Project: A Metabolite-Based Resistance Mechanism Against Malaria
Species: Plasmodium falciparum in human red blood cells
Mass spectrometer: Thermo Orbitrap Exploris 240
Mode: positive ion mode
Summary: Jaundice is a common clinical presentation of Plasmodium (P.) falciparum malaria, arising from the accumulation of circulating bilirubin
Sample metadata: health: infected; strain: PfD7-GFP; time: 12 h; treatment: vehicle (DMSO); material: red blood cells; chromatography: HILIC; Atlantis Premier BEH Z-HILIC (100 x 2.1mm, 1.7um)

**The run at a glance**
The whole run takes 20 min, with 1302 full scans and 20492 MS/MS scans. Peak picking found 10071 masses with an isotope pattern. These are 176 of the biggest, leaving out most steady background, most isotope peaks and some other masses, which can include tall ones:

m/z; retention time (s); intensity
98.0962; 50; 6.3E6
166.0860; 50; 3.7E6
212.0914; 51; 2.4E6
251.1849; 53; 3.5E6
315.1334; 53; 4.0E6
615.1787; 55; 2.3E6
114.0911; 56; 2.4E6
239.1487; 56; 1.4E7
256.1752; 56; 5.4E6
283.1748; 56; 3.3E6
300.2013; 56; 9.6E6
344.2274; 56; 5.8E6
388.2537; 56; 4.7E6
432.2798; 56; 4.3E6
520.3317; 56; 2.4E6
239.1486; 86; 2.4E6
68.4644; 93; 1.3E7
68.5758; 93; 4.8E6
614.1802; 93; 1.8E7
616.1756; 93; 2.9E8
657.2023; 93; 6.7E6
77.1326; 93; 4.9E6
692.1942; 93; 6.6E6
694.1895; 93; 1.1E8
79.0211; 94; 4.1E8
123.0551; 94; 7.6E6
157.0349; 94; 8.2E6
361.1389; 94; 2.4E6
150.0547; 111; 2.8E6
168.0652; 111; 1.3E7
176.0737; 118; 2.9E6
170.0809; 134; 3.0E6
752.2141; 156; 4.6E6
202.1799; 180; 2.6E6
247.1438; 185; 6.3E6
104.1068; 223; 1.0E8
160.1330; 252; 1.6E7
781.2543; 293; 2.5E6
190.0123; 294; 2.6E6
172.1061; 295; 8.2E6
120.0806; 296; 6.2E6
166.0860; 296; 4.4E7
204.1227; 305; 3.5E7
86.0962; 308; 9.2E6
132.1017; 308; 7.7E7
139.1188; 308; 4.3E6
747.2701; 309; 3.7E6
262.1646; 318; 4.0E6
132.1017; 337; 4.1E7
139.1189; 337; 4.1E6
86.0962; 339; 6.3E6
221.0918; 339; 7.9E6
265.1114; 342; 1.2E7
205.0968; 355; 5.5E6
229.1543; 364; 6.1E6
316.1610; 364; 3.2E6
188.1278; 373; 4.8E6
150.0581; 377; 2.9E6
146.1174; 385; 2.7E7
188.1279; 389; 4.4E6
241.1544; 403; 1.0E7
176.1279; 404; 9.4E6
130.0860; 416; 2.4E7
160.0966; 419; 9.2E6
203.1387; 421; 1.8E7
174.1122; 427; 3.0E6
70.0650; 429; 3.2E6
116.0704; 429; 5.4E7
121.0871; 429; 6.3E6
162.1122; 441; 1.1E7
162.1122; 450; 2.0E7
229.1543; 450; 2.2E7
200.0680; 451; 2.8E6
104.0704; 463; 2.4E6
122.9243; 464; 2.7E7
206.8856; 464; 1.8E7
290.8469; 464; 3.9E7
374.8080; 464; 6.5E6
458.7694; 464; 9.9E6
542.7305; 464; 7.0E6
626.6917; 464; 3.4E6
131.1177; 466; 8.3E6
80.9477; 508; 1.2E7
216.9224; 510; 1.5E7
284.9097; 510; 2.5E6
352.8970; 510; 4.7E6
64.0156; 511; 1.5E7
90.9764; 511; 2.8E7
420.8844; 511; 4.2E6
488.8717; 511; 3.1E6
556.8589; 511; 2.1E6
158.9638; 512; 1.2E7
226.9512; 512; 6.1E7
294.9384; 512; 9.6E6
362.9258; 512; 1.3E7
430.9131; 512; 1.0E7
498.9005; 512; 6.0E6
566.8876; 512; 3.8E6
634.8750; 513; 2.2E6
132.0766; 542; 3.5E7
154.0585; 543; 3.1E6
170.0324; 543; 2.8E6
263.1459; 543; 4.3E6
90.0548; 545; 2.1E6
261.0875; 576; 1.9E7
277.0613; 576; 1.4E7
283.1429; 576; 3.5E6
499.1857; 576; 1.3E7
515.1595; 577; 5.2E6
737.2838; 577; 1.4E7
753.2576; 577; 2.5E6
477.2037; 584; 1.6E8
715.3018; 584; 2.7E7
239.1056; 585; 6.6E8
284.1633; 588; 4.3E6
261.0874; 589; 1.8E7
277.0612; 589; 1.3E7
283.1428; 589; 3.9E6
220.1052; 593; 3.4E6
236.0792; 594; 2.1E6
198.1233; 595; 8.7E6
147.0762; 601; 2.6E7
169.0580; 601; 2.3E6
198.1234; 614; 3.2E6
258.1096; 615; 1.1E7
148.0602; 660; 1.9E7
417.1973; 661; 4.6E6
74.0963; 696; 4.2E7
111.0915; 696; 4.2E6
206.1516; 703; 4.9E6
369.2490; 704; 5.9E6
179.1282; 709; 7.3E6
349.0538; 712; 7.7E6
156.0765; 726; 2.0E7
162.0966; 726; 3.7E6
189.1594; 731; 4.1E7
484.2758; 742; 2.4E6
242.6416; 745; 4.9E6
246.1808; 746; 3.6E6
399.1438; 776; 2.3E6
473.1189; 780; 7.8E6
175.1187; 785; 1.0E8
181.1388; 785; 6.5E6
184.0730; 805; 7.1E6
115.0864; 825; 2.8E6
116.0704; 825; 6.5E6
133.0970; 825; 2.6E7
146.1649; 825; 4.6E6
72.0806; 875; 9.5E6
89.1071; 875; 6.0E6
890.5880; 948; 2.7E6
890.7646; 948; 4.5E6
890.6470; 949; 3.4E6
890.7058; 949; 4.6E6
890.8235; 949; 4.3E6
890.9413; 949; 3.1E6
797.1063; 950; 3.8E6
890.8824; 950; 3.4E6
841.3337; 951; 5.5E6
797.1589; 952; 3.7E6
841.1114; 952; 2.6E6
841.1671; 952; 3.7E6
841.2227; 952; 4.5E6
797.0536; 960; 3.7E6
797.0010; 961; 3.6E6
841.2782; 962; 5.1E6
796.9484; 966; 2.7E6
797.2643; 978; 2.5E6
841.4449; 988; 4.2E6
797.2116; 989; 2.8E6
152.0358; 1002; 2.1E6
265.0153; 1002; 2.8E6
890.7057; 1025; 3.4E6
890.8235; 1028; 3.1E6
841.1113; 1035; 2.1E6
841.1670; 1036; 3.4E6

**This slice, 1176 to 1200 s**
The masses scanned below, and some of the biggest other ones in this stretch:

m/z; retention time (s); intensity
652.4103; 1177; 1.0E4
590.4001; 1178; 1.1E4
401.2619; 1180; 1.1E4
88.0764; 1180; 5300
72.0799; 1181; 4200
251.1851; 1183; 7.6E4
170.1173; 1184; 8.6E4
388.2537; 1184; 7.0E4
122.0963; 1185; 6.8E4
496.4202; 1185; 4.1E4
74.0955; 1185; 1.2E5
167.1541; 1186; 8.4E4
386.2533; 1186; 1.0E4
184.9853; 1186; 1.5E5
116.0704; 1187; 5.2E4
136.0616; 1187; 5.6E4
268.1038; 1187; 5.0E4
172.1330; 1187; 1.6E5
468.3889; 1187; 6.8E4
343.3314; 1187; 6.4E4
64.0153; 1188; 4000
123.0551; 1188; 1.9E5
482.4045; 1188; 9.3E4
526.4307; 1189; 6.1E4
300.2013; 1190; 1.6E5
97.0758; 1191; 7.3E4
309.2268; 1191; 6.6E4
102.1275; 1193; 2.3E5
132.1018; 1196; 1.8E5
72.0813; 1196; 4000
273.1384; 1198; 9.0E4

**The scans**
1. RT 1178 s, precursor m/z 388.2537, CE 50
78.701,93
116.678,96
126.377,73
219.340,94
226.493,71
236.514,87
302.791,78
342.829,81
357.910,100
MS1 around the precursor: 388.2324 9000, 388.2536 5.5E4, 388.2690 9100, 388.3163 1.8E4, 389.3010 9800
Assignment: Ion formula probably C16H38NO9+. This scan alone may not settle the call. Some main peaks are unassigned, so the spectrum may be mixed.

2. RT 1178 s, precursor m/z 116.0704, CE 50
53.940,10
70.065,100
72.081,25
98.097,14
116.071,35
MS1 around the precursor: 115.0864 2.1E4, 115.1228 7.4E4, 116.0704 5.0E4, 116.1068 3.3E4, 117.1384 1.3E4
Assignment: Likely formula C5H9NO2 ([M+H]+, ion C5H10NO2+). Confidence 0.83. Class: Carboxylic acids and derivatives.
Peaks: 70.065 C4H8N+ | 72.081 C4H10N+ | 116.071 C5H10NO2+ precursor
Candidates for C5H9NO2 [M+H]+, with the chance of each: 37% Proline, O=C(O)C1CCCN1 | 3% Allylglycine, C=CCC(N)C(=O)O | 60% something else

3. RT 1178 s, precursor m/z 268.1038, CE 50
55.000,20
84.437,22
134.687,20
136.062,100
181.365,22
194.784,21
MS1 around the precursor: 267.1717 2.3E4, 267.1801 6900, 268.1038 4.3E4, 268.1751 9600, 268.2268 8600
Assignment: Ion formula probably C10H14N5O4+. Some main peaks are unassigned, so the spectrum may be mixed.

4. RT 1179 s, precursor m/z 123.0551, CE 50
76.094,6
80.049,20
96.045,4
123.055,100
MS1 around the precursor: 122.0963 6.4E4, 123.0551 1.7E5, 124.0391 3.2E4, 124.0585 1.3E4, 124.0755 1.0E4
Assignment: Tentatively Nicotinamide, NC(=O)c1cccnc1 (C6H6N2O, [M+H]+). Confidence 0.51.
Peaks: 80.049 C5H6N+ | 96.045 C5H6NO+ | 123.055 C6H7N2O+ precursor
Candidates for C6H6N2O [M+H]+, with the chance of each: 51% Nicotinamide, NC(=O)c1cccnc1 | 11% Isonicotinamide, NC(=O)c1ccncc1 | 38% something else

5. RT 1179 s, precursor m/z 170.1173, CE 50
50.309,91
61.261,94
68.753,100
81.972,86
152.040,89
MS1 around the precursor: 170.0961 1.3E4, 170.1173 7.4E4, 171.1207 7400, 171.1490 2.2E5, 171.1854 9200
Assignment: Ion formula C9H16NO2+; adduct and structure open. This scan alone may not settle the call. Some main peaks are unassigned, so the spectrum may be mixed.

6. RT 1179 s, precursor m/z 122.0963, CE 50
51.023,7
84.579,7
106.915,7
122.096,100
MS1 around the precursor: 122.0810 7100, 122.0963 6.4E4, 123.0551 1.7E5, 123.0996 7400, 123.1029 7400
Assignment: Ion formula probably C8H12N+. This ion alone may not settle the call.

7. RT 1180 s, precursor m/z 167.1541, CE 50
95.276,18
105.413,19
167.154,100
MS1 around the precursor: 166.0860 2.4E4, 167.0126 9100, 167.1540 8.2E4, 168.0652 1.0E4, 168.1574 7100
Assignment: Ion formula probably C10H19N2+. This scan alone may not settle the call.

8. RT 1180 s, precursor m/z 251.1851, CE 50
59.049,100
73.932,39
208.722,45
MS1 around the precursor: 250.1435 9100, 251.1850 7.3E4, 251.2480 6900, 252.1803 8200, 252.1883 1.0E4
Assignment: Ion formula C12H27O5+; adduct and structure open. This scan alone may not settle the call. Confidence 0.95.
Peaks: 59.049 C3H7O+
Candidates for C12H26O5 [M+H]+, with the chance of each: 30% Tetrapropylene glycol, CC(O)COC(C)COC(C)COC(C)CO | 70% something else

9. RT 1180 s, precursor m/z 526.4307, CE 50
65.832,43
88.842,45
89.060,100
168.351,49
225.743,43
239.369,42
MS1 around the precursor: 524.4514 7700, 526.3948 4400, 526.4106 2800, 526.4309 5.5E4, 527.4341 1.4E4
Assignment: Ion formula probably C27H60NO8+. This scan alone may not settle the call. Some main peaks are unassigned, so the spectrum may be mixed.

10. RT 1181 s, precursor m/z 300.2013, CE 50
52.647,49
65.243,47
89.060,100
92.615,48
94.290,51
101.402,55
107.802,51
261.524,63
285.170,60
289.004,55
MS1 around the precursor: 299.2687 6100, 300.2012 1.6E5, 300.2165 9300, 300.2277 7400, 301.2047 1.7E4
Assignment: Ion formula C12H30NO7+; adduct and structure open. This ion alone may not settle the call. Some main peaks are unassigned, so the spectrum may be mixed.

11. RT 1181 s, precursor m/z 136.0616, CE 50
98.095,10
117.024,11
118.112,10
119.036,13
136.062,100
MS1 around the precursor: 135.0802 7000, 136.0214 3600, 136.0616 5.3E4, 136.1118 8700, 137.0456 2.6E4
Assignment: Ion formula C5H6N5+; adduct and structure open.

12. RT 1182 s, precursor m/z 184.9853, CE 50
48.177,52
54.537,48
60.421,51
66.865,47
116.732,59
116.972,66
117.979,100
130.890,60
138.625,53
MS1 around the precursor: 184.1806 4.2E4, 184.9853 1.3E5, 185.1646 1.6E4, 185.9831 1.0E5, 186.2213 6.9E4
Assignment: Reads as inorganic or metal-containing ion. This scan alone may not settle the call. Confidence 0.78.

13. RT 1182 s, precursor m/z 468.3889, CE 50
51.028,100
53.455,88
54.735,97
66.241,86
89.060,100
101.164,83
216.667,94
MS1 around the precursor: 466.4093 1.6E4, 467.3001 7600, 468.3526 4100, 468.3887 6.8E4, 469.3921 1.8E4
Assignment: Ion formula probably C24H54NO7+. This scan alone may not settle the call. Some main peaks are unassigned, so the spectrum may be mixed.

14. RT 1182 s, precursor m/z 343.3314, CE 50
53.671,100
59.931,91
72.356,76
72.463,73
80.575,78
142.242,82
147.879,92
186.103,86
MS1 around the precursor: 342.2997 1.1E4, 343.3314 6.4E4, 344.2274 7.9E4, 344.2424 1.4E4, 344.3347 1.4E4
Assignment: Ion formula probably C20H43N2O2+. Some main peaks are unassigned, so the spectrum may be mixed.

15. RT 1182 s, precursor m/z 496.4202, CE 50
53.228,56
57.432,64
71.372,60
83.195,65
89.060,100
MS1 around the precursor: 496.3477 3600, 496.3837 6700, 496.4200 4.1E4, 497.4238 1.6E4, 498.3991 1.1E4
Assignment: Ion formula probably C26H58NO7+. This scan alone may not settle the call. Some main peaks are unassigned, so the spectrum may be mixed.

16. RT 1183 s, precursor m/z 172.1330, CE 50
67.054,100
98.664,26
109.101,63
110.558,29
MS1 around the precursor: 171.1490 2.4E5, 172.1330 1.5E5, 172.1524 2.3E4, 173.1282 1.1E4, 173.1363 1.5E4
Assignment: Ion formula C9H18NO2+; adduct and structure open. Confidence 1.00.
Peaks: 67.054 C5H7+ | 109.101 C8H13+

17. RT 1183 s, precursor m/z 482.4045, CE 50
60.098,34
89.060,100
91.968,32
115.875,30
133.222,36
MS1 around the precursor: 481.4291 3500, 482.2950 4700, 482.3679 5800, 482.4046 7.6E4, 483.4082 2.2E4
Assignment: Ion formula C25H56NO7+; adduct and structure open. This scan alone may not settle the call. Some main peaks are unassigned, so the spectrum may be mixed.

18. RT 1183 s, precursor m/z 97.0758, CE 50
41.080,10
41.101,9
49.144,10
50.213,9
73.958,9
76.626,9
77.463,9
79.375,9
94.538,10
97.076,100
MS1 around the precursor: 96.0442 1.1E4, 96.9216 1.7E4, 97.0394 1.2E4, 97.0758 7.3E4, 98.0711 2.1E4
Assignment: Ion formula C5H9N2+; adduct and structure open. This scan alone may not settle the call.

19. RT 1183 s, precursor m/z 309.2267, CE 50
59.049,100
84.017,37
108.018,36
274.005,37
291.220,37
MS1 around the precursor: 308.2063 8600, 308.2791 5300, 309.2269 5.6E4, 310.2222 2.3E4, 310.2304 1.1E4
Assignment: Ion formula probably C15H33O6+.

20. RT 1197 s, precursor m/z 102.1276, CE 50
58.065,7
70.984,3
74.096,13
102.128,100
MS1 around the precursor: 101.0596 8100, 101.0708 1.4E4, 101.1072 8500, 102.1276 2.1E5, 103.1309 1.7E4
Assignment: Likely formula C6H15N ([M+H]+, ion C6H16N+). Confidence 0.83. Class: Organonitrogen compounds.
Peaks: 58.065 C3H8N+ | 74.096 C4H12N+ | 102.128 C6H16N+ precursor
Candidates for C6H15N [M+H]+, with the chance of each: 41% Triethylamine, CCN(CC)CC | 21% hexylamine, CCCCCCN | 38% something else

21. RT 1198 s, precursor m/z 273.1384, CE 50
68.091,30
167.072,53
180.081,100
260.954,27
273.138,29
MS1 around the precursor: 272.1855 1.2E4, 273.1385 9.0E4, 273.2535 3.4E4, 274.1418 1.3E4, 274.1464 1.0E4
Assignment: Ion formula probably C19H17N2+. Confidence 0.57.
Peaks: 167.072 C12H9N+• | 180.081 C13H10N+ | 273.138 C19H17N2+ precursor

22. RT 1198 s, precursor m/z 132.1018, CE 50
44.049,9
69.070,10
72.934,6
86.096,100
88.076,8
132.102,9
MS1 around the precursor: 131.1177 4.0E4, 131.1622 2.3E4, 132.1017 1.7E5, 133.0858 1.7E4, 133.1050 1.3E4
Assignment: Likely formula C6H13NO2 ([M+H]+, ion C6H14NO2+). Confidence 0.83. Class: Carboxylic acids and derivatives.
Peaks: 44.049 C2H6N+ | 69.070 C5H9+ | 86.096 C5H12N+ | 88.076 C4H10NO+ | 132.102 C6H14NO2+ precursor

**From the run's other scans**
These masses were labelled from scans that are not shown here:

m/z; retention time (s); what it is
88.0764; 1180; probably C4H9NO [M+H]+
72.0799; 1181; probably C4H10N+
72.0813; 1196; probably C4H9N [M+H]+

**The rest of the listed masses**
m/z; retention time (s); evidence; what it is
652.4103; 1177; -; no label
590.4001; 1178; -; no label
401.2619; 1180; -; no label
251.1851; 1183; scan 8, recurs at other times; probably C12H27O5+ (perhaps background, or a peak's tail)
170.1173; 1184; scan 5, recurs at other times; probably C9H16NO2+ (the spectrum may be mixed) (perhaps background, or a peak's tail)
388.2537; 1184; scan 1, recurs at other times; tentatively C16H38NO9+ (the spectrum may be mixed) (perhaps background, or a peak's tail)
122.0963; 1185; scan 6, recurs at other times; tentatively C8H12N+ (perhaps background, or a peak's tail)
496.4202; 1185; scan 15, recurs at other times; tentatively C26H58NO7+ (the spectrum may be mixed) (perhaps background, or a peak's tail)
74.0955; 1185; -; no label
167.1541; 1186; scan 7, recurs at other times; tentatively C10H19N2+ (perhaps background, or a peak's tail)
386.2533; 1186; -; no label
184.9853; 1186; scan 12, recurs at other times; probably an inorganic or metal-containing ion (perhaps background, or a peak's tail)
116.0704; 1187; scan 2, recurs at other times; probably C5H9NO2 [M+H]+ (perhaps background, or a peak's tail)
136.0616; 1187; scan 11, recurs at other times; probably C5H6N5+ (perhaps background, or a peak's tail)
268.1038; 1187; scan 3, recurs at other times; tentatively C10H14N5O4+ (the spectrum may be mixed) (perhaps background, or a peak's tail)
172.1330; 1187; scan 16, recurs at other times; C9H18NO2+ (perhaps background, or a peak's tail)
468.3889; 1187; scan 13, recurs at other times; tentatively C24H54NO7+ (the spectrum may be mixed) (perhaps background, or a peak's tail)
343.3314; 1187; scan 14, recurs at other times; tentatively C20H43N2O2+ (the spectrum may be mixed) (perhaps background, or a peak's tail)
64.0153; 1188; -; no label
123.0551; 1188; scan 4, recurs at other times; tentatively Nicotinamide, C6H6N2O [M+H]+ (perhaps background, or a peak's tail)
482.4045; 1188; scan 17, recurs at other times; probably C25H56NO7+ (the spectrum may be mixed) (perhaps background, or a peak's tail)
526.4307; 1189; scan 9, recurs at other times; tentatively C27H60NO8+ (the spectrum may be mixed) (perhaps background, or a peak's tail)
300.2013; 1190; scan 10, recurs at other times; probably C12H30NO7+ (the spectrum may be mixed) (perhaps background, or a peak's tail)
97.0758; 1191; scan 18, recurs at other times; probably C5H9N2+ (perhaps background, or a peak's tail)
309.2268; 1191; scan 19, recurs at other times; tentatively C15H33O6+ (perhaps background, or a peak's tail)
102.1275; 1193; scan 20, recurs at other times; probably C6H15N [M+H]+ (perhaps background, or a peak's tail)
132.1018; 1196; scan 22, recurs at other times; probably C6H13NO2 [M+H]+ (perhaps background, or a peak's tail)
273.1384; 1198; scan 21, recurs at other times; tentatively C19H17N2+ (perhaps background, or a peak's tail)